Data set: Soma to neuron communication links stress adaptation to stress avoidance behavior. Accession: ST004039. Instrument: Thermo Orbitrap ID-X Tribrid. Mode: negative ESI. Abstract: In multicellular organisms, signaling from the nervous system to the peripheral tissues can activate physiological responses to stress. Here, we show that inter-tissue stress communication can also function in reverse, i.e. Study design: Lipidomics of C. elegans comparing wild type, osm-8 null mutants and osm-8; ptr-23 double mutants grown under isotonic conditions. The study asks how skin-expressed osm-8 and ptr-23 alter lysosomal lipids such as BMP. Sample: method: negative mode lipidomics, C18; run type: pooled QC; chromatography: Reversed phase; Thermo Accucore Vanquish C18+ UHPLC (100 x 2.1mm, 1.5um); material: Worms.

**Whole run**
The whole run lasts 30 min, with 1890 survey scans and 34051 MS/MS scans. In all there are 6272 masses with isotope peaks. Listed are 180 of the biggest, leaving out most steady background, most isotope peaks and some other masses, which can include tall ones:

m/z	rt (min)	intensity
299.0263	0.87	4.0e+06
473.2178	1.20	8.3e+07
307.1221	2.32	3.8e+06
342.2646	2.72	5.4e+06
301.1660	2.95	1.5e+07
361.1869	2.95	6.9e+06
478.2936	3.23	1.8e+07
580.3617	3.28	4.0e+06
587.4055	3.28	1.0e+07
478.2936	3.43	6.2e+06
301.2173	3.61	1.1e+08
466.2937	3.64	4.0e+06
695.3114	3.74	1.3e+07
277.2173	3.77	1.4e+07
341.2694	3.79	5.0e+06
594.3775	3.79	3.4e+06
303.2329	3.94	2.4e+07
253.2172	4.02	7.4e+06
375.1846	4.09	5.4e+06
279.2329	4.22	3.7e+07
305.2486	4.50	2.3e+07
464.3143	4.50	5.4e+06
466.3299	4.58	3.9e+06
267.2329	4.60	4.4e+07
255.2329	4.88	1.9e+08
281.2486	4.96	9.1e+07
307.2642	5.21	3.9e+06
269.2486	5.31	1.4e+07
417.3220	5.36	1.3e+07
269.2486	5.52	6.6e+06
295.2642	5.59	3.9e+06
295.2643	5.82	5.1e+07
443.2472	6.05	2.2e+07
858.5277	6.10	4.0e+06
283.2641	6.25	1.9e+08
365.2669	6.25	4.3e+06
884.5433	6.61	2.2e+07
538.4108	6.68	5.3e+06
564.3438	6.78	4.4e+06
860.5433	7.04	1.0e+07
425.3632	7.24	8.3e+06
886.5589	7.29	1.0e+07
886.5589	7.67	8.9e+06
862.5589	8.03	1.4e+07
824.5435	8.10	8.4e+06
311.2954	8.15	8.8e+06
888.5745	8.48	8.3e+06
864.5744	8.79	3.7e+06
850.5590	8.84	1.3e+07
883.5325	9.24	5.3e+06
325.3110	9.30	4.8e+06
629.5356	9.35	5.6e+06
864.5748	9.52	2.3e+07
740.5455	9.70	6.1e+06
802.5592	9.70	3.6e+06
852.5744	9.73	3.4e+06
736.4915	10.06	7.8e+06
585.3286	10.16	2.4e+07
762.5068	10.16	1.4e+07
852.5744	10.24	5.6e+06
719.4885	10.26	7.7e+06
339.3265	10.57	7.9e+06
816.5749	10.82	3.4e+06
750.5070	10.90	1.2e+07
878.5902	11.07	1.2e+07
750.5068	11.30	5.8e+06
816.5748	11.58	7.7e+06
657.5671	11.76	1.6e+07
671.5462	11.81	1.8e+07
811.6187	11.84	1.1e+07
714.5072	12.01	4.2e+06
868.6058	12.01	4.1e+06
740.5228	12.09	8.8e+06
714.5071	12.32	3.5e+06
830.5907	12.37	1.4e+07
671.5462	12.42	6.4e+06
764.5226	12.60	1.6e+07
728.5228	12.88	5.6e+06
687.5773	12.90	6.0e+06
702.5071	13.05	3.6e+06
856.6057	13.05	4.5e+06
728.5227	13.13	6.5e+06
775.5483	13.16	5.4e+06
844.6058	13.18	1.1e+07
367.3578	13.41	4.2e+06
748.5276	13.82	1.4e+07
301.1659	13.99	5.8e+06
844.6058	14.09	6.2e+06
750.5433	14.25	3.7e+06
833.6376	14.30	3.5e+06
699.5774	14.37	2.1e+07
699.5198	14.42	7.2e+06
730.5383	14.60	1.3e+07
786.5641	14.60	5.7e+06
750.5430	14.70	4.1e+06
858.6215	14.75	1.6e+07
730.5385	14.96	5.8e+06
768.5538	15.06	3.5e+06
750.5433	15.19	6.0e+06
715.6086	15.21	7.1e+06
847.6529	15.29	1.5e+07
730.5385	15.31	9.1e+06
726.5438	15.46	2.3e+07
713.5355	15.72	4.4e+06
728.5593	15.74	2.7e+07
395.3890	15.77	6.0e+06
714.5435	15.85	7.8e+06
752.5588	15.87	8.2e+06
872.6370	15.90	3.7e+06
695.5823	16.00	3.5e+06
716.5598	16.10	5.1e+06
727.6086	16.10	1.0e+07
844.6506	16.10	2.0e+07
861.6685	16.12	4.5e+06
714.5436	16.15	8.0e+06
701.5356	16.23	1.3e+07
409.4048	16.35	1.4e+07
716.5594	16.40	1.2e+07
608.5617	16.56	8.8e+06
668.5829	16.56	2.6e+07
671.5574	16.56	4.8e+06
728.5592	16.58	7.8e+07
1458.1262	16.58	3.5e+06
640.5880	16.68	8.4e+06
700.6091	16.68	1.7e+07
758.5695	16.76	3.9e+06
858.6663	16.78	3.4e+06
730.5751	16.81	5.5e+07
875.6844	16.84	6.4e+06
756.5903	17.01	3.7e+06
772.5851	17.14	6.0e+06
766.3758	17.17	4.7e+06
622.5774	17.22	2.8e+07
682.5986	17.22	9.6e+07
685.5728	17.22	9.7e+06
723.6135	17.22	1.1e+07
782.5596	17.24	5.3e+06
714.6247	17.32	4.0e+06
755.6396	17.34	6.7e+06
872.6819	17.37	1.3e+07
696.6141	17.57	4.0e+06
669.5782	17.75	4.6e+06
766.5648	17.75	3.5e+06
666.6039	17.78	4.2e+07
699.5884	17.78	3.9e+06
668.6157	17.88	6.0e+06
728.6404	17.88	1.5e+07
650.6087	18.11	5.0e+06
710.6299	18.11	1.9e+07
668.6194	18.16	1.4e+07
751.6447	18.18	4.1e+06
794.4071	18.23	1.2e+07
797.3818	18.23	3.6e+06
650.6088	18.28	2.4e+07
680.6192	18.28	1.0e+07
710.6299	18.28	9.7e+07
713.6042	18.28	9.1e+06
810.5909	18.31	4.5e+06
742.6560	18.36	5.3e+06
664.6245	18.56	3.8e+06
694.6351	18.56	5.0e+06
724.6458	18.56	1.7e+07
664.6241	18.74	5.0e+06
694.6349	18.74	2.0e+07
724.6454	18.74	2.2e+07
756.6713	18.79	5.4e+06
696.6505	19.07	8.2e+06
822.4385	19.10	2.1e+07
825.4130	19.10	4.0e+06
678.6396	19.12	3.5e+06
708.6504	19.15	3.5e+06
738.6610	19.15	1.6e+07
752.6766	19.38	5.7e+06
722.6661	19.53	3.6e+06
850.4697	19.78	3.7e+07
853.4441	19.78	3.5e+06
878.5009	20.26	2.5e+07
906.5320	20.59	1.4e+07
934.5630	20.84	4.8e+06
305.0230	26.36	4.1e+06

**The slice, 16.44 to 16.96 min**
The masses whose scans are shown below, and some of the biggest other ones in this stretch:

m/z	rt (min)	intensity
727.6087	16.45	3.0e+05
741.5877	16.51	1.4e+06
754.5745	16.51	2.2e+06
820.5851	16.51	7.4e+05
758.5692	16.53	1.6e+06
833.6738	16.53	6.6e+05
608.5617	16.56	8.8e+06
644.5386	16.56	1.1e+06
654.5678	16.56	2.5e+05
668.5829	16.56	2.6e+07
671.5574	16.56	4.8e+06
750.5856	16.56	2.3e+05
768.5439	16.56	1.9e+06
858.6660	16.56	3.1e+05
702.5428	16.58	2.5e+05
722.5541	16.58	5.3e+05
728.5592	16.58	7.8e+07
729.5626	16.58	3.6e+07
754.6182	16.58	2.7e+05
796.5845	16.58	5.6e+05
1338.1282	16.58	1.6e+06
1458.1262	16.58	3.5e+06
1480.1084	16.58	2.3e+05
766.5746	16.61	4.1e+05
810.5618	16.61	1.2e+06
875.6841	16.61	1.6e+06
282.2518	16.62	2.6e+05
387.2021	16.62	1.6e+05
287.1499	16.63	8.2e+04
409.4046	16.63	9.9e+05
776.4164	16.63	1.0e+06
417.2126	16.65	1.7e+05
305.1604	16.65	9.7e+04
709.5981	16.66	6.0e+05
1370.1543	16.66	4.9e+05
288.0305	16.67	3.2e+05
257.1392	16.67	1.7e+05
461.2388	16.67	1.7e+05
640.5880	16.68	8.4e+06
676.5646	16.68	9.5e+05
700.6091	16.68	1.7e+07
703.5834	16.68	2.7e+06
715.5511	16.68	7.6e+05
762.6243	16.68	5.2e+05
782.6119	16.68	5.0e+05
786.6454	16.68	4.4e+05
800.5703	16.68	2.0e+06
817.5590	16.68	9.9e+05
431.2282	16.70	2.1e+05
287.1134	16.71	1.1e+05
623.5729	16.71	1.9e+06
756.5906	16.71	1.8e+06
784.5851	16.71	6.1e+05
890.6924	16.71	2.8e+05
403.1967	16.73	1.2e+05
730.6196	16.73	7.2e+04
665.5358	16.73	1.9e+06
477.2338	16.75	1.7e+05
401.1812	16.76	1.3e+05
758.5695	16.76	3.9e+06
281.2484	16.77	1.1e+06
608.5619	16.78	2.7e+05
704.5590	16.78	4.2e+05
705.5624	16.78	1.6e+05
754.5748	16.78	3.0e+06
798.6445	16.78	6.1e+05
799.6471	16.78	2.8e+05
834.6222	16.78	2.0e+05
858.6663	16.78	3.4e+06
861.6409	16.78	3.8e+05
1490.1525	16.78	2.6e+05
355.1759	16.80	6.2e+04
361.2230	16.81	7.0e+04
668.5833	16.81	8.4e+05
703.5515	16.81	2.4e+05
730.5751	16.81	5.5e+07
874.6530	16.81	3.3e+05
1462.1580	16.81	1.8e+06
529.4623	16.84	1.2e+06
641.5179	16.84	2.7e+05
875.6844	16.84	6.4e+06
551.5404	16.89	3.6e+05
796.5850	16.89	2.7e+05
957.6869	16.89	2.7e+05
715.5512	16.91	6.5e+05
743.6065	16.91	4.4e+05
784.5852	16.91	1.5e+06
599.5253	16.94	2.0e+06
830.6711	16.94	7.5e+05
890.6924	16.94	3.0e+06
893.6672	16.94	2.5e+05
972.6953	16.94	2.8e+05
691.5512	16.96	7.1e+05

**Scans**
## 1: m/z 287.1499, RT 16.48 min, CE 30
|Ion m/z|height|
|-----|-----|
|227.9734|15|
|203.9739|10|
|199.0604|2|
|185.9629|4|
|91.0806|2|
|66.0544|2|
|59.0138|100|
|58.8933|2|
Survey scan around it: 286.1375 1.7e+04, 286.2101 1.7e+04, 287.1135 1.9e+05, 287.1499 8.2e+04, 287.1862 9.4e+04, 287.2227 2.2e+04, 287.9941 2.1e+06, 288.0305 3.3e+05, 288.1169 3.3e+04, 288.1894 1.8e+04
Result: Tentative composition C14H23O6-. Confidence 0.57. The spectrum may be mixed.
Peak assignments: 59.0138: C2H3O2-

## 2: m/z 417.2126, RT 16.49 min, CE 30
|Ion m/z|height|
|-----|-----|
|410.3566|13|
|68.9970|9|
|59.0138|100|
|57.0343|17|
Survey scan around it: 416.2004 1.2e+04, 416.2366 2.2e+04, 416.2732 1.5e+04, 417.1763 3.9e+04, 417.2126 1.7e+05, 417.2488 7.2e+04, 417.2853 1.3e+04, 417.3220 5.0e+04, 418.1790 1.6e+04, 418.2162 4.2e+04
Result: Tentative composition C20H33O9-. Confidence 0.84. The spectrum may be mixed.
Peak assignments: 59.0138: C2H3O2-; 57.0343: C3H5O-

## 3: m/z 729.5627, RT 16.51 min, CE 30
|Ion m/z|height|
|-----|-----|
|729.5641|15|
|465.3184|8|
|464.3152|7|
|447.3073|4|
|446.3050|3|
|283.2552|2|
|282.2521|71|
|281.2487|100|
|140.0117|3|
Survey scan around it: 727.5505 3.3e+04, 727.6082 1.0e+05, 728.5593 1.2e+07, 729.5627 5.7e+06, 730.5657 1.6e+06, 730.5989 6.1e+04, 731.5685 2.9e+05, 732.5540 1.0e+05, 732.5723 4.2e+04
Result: C41H79NO7P-; most likely C41H80NO7P as [M-H]-. No structure assigned. Confidence 0.90. Likely class: Glycerophospholipids. What was isolated is the M+1 isotope of that ion.

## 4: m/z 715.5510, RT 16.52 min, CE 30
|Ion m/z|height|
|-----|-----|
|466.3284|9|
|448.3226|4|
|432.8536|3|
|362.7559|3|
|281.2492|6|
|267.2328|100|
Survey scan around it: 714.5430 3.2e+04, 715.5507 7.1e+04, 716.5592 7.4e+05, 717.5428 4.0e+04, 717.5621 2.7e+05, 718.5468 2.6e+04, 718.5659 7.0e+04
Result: No confident formula. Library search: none.

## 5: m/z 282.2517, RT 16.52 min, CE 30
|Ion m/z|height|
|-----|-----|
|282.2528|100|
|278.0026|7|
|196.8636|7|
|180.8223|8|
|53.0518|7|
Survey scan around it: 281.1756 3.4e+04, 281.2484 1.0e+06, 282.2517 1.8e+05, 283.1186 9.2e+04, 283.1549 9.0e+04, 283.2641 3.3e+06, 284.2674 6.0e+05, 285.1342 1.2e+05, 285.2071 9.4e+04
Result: Tentative composition C18H33O2-. What was isolated is the M+1 isotope of that ion.

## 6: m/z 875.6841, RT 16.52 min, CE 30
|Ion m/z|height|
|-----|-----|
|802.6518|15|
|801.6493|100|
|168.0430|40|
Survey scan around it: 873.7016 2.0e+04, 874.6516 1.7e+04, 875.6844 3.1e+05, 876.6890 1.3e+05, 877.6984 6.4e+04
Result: Likely the lipid SM 41:1;O3 (C46H93N2O7P, [M+CH3COO]-). Confidence 0.86.
Peak assignments: 801.6493: C45H90N2O7P- (C3H6O2 lost); 168.0430: C4H11NO4P-

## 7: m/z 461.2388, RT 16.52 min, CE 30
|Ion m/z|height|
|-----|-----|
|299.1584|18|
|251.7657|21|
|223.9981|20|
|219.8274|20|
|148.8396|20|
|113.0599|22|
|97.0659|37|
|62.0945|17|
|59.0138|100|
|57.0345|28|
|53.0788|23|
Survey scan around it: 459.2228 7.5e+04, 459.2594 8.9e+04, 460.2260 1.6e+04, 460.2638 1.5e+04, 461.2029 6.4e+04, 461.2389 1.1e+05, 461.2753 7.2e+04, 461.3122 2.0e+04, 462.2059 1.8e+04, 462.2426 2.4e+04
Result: The ion is C22H37O10-. This scan alone may not settle the call. Confidence 0.94. The spectrum may be mixed.
Peak assignments: 113.0599: C6H9O2-; 97.0659: C6H9O-; 59.0138: C2H3O2-; 57.0345: C3H5O-

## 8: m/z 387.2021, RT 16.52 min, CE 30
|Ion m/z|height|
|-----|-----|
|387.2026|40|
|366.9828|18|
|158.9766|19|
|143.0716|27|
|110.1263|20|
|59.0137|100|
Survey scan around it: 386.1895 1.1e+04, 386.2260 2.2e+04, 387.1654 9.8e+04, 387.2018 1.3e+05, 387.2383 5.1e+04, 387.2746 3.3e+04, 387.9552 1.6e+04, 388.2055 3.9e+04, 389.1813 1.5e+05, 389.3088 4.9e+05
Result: Tentative composition C19H31O8-. Confidence 0.74. The spectrum may be mixed.
Peak assignments: 387.2026: precursor; 143.0716: C7H11O3-; 59.0137: C2H3O2-

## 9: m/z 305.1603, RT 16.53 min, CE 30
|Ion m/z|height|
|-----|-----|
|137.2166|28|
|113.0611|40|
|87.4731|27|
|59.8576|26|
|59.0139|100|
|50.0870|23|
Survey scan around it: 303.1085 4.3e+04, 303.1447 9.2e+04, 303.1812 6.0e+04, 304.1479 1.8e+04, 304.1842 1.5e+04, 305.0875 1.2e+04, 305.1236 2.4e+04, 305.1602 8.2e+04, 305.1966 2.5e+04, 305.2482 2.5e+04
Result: Tentative composition C14H25O7-. Confidence 0.57. The spectrum may be mixed.
Peak assignments: 113.0611: C6H9O2-; 59.0139: C2H3O2-

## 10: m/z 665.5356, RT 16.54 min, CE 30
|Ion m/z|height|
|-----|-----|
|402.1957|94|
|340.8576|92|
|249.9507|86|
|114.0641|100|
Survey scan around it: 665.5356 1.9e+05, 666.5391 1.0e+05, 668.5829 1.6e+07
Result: Likely inorganic or metal-containing ion. This scan alone may not settle the call. Confidence 0.78.

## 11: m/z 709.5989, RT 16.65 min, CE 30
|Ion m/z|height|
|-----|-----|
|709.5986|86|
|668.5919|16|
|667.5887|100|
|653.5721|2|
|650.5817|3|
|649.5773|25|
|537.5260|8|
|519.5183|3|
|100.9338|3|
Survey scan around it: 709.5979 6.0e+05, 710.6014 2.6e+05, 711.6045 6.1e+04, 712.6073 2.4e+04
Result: The ion is C43H81O7-. Confidence 0.98.
Peak assignments: 709.5986: precursor; 667.5887: C41H79O6- (C2H2O lost); 649.5773: C41H77O5- (C2H4O2 lost); 537.5260: C35H69O3-

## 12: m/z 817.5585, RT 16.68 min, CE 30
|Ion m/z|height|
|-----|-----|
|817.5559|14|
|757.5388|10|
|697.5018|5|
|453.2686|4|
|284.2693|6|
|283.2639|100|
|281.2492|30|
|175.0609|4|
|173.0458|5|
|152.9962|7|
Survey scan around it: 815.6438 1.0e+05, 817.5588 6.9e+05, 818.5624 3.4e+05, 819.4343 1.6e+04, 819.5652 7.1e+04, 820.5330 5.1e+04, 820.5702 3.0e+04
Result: Neutral losses: C2H4O2 to 757.5388. No confident formula. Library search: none.

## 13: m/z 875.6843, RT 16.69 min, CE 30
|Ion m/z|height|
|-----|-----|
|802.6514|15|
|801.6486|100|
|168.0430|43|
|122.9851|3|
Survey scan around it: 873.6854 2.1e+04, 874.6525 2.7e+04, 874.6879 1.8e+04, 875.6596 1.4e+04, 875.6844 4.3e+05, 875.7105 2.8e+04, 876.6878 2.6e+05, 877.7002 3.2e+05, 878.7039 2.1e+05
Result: Likely the lipid SM 41:1;O3 (C46H93N2O7P, [M+CH3COO]-). Confidence 0.86.
Peak assignments: 801.6486: C45H90N2O7P- (C3H6O2 lost); 168.0430: C4H11NO4P-

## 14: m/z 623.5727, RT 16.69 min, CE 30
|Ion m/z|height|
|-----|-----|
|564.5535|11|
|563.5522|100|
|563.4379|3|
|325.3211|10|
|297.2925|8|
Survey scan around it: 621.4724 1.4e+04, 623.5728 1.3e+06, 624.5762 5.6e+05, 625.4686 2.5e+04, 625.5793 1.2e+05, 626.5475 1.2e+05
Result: C38H75N2O4-; most likely C36H72N2O2 as [M+CH3COO]-. No structure assigned. Confidence 0.97.
Ranked candidates for C36H72N2O2 [M+CH3COO]-: N-[2-(hexadecanoylamino)ethyl]octadecanamide, CCCCCCCCCCCCCCCCCC(=O)NCCNC(=O)CCCCCCCCCCCCCCC, p=0.12; something else, p=0.88
Peak assignments: 563.5522: C36H71N2O2- (C2H4O2 lost)

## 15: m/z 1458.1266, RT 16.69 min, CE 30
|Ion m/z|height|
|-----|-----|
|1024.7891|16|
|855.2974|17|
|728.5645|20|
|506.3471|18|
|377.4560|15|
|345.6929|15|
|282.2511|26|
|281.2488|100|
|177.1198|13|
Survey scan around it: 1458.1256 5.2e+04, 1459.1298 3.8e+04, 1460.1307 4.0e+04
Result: Likely the lipid PE O-36:2 (C41H80NO7P, [2M-H]-). This ion alone may not settle the call. Confidence 0.90.
Peak assignments: 1024.7891: C59H112NO8P2-; 506.3471: C29H48NO6-; 281.2488: C18H33O2-

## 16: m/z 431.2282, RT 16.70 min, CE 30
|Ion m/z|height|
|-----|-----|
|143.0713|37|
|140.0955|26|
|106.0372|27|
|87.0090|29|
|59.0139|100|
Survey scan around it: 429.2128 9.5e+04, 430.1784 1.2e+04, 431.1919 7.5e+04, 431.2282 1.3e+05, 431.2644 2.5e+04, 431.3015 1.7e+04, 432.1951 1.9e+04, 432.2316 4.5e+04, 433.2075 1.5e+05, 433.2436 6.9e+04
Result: The ion is C21H35O9-. This scan alone may not settle the call. Confidence 0.93.
Peak assignments: 143.0713: C7H11O3-; 87.0090: C3H3O3-; 59.0139: C2H3O2-

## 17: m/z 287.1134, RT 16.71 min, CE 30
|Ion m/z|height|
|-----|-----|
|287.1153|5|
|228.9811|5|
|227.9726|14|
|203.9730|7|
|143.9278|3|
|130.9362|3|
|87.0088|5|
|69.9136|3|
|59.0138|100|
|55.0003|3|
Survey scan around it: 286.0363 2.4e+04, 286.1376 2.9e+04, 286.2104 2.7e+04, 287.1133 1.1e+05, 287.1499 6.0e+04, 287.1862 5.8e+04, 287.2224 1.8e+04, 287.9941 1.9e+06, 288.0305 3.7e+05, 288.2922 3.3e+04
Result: Tentative composition C13H19O7-. Confidence 0.56. The spectrum may be mixed.
Peak assignments: 287.1153: precursor; 87.0088: C3H3O3-; 59.0138: C2H3O2-

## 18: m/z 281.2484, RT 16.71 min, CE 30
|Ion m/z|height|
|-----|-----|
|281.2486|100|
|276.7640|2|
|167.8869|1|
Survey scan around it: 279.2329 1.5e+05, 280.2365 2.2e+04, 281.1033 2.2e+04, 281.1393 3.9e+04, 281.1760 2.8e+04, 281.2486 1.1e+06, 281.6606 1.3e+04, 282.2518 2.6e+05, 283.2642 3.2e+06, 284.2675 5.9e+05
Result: The ion is C18H33O2-. May be an in-source fragment.

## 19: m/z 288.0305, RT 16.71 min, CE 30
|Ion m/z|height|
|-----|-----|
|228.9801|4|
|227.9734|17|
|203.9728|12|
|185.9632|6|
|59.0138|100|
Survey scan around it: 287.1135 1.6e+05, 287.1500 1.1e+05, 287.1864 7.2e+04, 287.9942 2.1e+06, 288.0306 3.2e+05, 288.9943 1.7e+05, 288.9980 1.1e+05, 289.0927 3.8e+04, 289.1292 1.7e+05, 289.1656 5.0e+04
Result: Candidate ion formulas, none certain: C7H15NO7PS-, score 0.11. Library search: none. The spectrum may be mixed.

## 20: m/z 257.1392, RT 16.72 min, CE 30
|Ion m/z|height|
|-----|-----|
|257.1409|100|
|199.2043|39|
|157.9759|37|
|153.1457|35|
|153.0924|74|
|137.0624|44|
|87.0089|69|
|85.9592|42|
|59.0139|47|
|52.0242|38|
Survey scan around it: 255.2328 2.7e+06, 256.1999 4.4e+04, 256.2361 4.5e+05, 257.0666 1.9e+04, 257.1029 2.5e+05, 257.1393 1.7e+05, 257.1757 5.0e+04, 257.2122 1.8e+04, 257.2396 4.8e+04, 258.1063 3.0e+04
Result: The ion is C13H21O5-. This scan alone may not settle the call. The spectrum may be mixed.

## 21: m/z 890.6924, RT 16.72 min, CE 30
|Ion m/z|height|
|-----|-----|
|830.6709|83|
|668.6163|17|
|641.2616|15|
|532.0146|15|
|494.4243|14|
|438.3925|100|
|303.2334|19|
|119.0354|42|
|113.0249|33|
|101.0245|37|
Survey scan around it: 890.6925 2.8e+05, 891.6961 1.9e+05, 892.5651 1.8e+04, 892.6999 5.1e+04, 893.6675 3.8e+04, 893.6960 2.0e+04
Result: C49H96NO12-; most likely C47H93NO10 as [M+CH3COO]-. No structure assigned. Confidence 0.95.
Peak assignments: 830.6709: C47H92NO10- (C2H4O2 lost); 303.2334: C20H31O2-; 119.0354: C4H7O4-; 113.0249: C5H5O3-; 101.0245: C4H5O3-

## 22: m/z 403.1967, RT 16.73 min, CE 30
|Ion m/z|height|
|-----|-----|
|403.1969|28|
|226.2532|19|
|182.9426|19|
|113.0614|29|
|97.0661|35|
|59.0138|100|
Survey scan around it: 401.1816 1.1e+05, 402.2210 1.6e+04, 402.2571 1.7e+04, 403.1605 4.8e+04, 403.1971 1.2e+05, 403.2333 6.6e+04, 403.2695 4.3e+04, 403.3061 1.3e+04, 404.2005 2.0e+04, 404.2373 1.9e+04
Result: Tentative composition C19H31O9-. Confidence 0.85. The spectrum may be mixed.
Peak assignments: 403.1969: precursor; 113.0614: C6H9O2-; 97.0661: C6H9O-; 59.0138: C2H3O2-

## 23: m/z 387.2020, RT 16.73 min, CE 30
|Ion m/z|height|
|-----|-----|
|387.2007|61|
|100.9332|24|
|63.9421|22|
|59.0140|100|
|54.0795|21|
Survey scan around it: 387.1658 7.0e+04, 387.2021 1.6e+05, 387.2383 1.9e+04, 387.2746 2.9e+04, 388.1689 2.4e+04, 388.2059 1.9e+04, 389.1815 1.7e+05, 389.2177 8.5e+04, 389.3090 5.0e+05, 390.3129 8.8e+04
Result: Tentative composition C19H31O8-. Confidence 0.81.
Peak assignments: 387.2007: precursor; 59.0140: C2H3O2-

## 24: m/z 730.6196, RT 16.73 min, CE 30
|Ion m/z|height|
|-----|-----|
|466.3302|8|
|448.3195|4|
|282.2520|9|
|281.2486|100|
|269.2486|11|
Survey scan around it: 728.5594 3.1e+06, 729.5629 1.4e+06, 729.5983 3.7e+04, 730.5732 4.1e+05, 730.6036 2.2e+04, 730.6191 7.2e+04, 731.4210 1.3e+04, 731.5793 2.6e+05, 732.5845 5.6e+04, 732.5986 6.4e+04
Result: Candidate ion formulas, none certain: C42H84NO8-, score 0.79. Under C42H84NO8-: fragments: 281.2486 C18H33O2-, 269.2486 C17H33O2-. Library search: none. The spectrum may be mixed.

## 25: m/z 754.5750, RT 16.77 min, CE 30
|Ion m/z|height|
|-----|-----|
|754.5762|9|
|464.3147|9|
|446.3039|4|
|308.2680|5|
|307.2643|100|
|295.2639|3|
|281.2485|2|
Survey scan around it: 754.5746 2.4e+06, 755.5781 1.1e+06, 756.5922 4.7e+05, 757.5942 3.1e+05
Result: The ion is C43H81NO7P-. Confidence 1.00. Likely class: Glycerophospholipids.
Peak assignments: 754.5762: precursor; 464.3147: C23H47NO6P-; 307.2643: C20H35O2-

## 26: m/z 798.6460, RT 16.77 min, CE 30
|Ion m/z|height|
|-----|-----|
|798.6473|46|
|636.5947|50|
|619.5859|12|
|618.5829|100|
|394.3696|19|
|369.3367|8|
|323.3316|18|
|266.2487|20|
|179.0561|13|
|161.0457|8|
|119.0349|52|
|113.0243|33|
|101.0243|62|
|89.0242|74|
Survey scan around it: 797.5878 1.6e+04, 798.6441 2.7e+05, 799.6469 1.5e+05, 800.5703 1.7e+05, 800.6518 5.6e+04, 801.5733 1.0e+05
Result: [M-H]- of HexCer 40:1;O3, C46H89NO9. Confidence 0.92.
Peak assignments: 798.6473: precursor; 636.5947: C40H78NO4-; 618.5829: C40H76NO3-; 394.3696: C25H48NO2-; 369.3367: C23H45O3-; 323.3316: C22H43O-; 266.2487: C17H32NO-; 179.0561: C6H11O6-; 161.0457: C6H9O5-; 119.0349: C4H7O4-; 113.0243: C5H5O3-; 101.0243: C4H5O3-; 89.0242: C3H5O3-

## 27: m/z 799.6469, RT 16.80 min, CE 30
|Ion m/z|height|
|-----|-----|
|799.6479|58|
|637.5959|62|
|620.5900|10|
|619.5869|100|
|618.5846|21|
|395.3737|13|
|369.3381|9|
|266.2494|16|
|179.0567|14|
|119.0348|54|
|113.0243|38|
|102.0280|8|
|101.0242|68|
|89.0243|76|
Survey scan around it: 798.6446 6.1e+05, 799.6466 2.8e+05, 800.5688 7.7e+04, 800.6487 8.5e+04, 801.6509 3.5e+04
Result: Neutral losses: C6H10O5 to 637.5959. No confident formula. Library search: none.

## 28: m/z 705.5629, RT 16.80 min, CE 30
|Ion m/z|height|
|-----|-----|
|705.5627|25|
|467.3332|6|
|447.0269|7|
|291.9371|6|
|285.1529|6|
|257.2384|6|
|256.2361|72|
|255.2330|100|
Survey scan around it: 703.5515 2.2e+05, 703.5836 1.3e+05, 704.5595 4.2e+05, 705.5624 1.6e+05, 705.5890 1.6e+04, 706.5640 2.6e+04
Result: Likely the lipid PE O-34:0 (C39H80NO7P, [M-H]-). What was isolated is the M+1 isotope of that ion. Confidence 0.82.

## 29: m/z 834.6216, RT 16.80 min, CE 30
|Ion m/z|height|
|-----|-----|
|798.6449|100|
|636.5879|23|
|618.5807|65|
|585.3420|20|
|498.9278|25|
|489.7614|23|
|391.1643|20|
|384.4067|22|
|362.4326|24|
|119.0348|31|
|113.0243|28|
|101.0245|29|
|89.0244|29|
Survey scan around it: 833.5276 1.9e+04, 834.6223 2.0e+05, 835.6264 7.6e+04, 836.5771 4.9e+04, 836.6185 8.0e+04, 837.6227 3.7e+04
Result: Elutes with scan 26, and the two masses fit one molecule, C46H89NO9, as [M-H]- there and [M+Cl]- here. A weak lead: HexCer 40:1;O3, C46H89NO9, [M+Cl]-.

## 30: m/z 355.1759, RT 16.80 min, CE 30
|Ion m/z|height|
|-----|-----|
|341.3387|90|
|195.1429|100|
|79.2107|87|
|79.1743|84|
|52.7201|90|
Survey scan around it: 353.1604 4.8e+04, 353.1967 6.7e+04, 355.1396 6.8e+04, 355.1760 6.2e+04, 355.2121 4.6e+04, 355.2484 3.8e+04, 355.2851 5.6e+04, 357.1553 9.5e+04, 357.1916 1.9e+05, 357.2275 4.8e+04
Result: Tentative composition C18H27O7-. This scan alone may not settle the call. Much of the strong signal is not assigned to this ion. The spectrum may be mixed.

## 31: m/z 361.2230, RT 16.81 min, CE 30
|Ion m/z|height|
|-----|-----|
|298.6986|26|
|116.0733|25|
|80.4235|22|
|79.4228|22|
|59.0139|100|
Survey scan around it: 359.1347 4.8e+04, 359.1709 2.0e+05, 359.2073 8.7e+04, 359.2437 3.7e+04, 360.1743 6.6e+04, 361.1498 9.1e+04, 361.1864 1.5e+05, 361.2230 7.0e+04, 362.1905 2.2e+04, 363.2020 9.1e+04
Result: Tentative composition C18H33O7-. Confidence 0.85. The spectrum may be mixed.
Peak assignments: 59.0139: C2H3O2-

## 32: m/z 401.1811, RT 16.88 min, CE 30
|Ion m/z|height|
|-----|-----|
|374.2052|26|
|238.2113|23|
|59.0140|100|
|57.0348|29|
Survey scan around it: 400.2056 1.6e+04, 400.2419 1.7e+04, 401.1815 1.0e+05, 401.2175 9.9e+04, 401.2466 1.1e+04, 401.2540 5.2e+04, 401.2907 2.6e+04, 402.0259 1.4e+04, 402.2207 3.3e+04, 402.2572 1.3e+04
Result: The ion is C19H29O9-. Confidence 0.93.
Peak assignments: 59.0140: C2H3O2-; 57.0348: C3H5O-

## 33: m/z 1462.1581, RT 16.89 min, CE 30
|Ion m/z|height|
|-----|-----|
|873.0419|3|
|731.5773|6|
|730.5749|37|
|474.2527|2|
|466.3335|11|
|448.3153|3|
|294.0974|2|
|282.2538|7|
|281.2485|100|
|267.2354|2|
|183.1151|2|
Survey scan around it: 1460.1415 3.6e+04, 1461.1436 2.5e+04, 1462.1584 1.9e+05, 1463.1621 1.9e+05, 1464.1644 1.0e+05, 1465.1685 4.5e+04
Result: The ion is C82H163N2O14P2-. Confidence 0.98. Likely class: Glycerophospholipids. This ion alone may not settle the call.
Peak assignments: 466.3335: C30H44NO3-; 281.2485: C18H33O2-

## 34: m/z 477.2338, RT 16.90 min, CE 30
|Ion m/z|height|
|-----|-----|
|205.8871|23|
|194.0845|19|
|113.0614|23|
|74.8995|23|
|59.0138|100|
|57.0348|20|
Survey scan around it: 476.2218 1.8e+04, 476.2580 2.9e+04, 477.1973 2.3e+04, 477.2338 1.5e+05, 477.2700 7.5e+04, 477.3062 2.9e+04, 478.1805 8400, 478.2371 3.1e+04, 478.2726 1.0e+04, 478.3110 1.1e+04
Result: Tentative composition C22H37O11-. This scan alone may not settle the call. Confidence 0.90.
Peak assignments: 113.0614: C6H9O2-; 59.0138: C2H3O2-; 57.0348: C3H5O-

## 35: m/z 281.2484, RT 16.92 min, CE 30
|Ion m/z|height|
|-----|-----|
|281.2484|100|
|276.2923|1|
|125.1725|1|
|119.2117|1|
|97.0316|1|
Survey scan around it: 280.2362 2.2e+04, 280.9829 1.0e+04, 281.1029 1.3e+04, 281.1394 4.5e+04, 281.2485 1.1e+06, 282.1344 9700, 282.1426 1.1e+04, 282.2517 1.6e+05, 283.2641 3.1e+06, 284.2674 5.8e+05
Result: The ion is C18H33O2-. May be an in-source fragment.

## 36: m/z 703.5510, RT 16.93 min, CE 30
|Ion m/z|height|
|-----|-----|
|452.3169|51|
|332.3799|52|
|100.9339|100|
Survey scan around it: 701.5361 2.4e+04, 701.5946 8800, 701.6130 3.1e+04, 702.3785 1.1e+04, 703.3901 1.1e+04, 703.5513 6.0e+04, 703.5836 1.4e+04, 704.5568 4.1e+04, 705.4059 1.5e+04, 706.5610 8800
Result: Tentative composition C43H75O7-. This scan alone may not settle the call. Much of the strong signal is not assigned to this ion.

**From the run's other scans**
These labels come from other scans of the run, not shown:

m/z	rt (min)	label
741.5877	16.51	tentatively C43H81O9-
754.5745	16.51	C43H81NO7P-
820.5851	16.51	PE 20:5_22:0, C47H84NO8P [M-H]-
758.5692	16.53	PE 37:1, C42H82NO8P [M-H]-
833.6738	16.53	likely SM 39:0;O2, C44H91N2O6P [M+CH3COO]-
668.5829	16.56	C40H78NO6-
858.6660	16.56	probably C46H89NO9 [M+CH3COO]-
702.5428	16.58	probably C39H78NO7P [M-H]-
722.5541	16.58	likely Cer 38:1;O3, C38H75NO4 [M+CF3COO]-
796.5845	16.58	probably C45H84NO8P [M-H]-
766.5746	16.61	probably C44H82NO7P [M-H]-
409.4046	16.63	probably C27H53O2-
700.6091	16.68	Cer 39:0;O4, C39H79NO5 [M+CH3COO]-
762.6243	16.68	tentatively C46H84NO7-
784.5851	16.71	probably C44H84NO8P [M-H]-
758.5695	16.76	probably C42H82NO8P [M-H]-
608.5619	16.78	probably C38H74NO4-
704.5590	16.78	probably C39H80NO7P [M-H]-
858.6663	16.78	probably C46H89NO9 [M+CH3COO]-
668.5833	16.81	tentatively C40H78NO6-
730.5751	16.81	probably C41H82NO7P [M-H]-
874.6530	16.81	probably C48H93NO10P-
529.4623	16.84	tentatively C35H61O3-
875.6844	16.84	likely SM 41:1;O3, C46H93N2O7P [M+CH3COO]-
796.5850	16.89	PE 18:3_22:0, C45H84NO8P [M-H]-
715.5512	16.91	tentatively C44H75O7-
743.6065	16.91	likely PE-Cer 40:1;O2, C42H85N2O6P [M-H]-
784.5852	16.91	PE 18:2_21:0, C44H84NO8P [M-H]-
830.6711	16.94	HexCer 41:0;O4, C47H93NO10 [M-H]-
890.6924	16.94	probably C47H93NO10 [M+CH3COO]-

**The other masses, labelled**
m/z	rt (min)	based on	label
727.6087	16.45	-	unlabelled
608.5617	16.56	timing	probably [M-H]- of the molecule that gives 722.5541 (likely Cer 38:1;O3)
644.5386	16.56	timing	probably [M+Cl]- of the molecule that gives 722.5541 (likely Cer 38:1;O3)
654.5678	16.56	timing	probably [M+HCOO]- of the molecule that gives 722.5541 (likely Cer 38:1;O3)
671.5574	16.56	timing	probably [M+NO3]- of the molecule that gives 722.5541 (likely Cer 38:1;O3)
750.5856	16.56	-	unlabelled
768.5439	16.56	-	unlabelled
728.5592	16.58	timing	probably [M-H]- of the molecule that gives 1458.1262 (likely PE O-36:2)
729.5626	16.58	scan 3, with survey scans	probably an isotope peak of 728.5592
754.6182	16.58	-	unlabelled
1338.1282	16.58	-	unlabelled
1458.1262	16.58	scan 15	likely PE O-36:2, C41H80NO7P [2M-H]-
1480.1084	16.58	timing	probably [2M+Na-2H]- of the molecule that gives 1458.1262 (likely PE O-36:2)
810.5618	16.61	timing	probably [M-H+CH3COONa]- of the molecule that gives 1458.1262 (likely PE O-36:2)
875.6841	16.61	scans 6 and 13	likely SM 41:1;O3, C46H93N2O7P [M+CH3COO]-
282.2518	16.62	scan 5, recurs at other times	perhaps an isotope peak of C18H33O2- (perhaps background, or a peak's tail)
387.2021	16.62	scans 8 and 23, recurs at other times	tentatively C19H31O8- (the spectrum may be mixed) (perhaps background, or a peak's tail)
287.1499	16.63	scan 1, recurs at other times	tentatively C14H23O6- (the spectrum may be mixed) (perhaps background, or a peak's tail)
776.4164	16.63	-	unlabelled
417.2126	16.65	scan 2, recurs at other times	tentatively C20H33O9- (the spectrum may be mixed) (perhaps background, or a peak's tail)
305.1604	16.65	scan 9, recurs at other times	tentatively C14H25O7- (the spectrum may be mixed) (perhaps background, or a peak's tail)
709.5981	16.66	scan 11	C43H81O7-
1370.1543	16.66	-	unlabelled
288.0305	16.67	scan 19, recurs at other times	unlabelled (perhaps background, or a peak's tail)
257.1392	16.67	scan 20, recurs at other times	probably C13H21O5- (the spectrum may be mixed) (perhaps background, or a peak's tail)
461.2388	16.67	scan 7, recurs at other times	probably C22H37O10- (the spectrum may be mixed) (perhaps background, or a peak's tail)
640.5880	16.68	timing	probably [M-H]- of the molecule that gives 700.6091 (Cer 39:0;O4)
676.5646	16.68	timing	probably [M+Cl]- of the molecule that gives 700.6091 (Cer 39:0;O4)
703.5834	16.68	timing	probably [M+NO3]- of the molecule that gives 700.6091 (Cer 39:0;O4)
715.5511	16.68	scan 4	unlabelled
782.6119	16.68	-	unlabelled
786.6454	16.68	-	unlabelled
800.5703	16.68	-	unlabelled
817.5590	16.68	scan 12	unlabelled
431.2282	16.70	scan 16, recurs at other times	probably C21H35O9- (perhaps background, or a peak's tail)
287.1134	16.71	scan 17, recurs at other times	tentatively C13H19O7- (the spectrum may be mixed) (perhaps background, or a peak's tail)
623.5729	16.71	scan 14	probably C36H72N2O2 [M+CH3COO]-
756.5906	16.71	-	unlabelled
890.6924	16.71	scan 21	probably C47H93NO10 [M+CH3COO]-
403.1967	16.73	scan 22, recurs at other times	tentatively C19H31O9- (the spectrum may be mixed) (perhaps background, or a peak's tail)
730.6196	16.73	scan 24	unlabelled
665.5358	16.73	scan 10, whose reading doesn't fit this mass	unlabelled
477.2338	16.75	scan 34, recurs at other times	tentatively C22H37O11- (perhaps background, or a peak's tail)
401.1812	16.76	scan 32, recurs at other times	C19H29O9- (perhaps background, or a peak's tail)
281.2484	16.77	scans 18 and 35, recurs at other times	probably C18H33O2- (perhaps background, or a peak's tail)
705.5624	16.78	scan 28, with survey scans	probably an isotope peak of 704.5590
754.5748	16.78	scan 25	C43H81NO7P-
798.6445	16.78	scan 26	HexCer 40:1;O3, C46H89NO9 [M-H]-
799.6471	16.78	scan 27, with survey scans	probably an isotope peak of 798.6445
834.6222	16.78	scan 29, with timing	probably [M+Cl]- of the molecule that gives 798.6445 (HexCer 40:1;O3)
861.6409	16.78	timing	probably [M+NO3]- of the molecule that gives 798.6445 (HexCer 40:1;O3)
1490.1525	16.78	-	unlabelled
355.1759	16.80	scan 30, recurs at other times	tentatively C18H27O7- (the spectrum may be mixed) (perhaps background, or a peak's tail)
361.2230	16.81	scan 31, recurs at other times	tentatively C18H33O7- (the spectrum may be mixed) (perhaps background, or a peak's tail)
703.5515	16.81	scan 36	tentatively C43H75O7- (the spectrum may be mixed)
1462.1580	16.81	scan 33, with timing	probably [2M-H]- of the molecule that gives 730.5751 (C41H82NO7P)
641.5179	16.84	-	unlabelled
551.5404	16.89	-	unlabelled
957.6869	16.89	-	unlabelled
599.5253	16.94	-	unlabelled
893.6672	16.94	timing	probably [M+NO3]- of the molecule that gives 830.6711 (HexCer 41:0;O4)
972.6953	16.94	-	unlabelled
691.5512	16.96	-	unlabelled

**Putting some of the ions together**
- At 16.58 min, 5 masses probably come from one molecule, likely Cer 38:1;O3 (C38H75NO4): 722.5541 [M+CF3COO]-, 608.5617 [M-H]-, 654.5678 [M+HCOO]-, 644.5386 [M+Cl]- and 671.5574 [M+NO3]-.
- At 16.58 min, 4 masses probably come from one molecule, likely PE O-36:2 (C41H80NO7P): 1458.1262 [2M-H]-, 728.5592 [M-H]-, 810.5618 [M-H+CH3COONa]- and 1480.1084 [2M+Na-2H]-.
- At 16.68 min, 4 masses probably come from one molecule, Cer 39:0;O4 (C39H79NO5): 700.6091 [M+CH3COO]-, 640.5880 [M-H]-, 676.5646 [M+Cl]- and 703.5834 [M+NO3]-.
- At 16.78 min, 3 masses probably come from one molecule, HexCer 40:1;O3 (C46H89NO9): 798.6445 [M-H]-, 834.6222 [M+Cl]- and 861.6409 [M+NO3]-.
- At 16.81 min, 2 masses probably come from one molecule, C41H82NO7P: 730.5751 [M-H]- and 1462.1580 [2M-H]-.
- At 16.94 min, 2 masses probably come from one molecule, HexCer 41:0;O4 (C47H93NO10): 830.6711 [M-H]- and 893.6672 [M+NO3]-.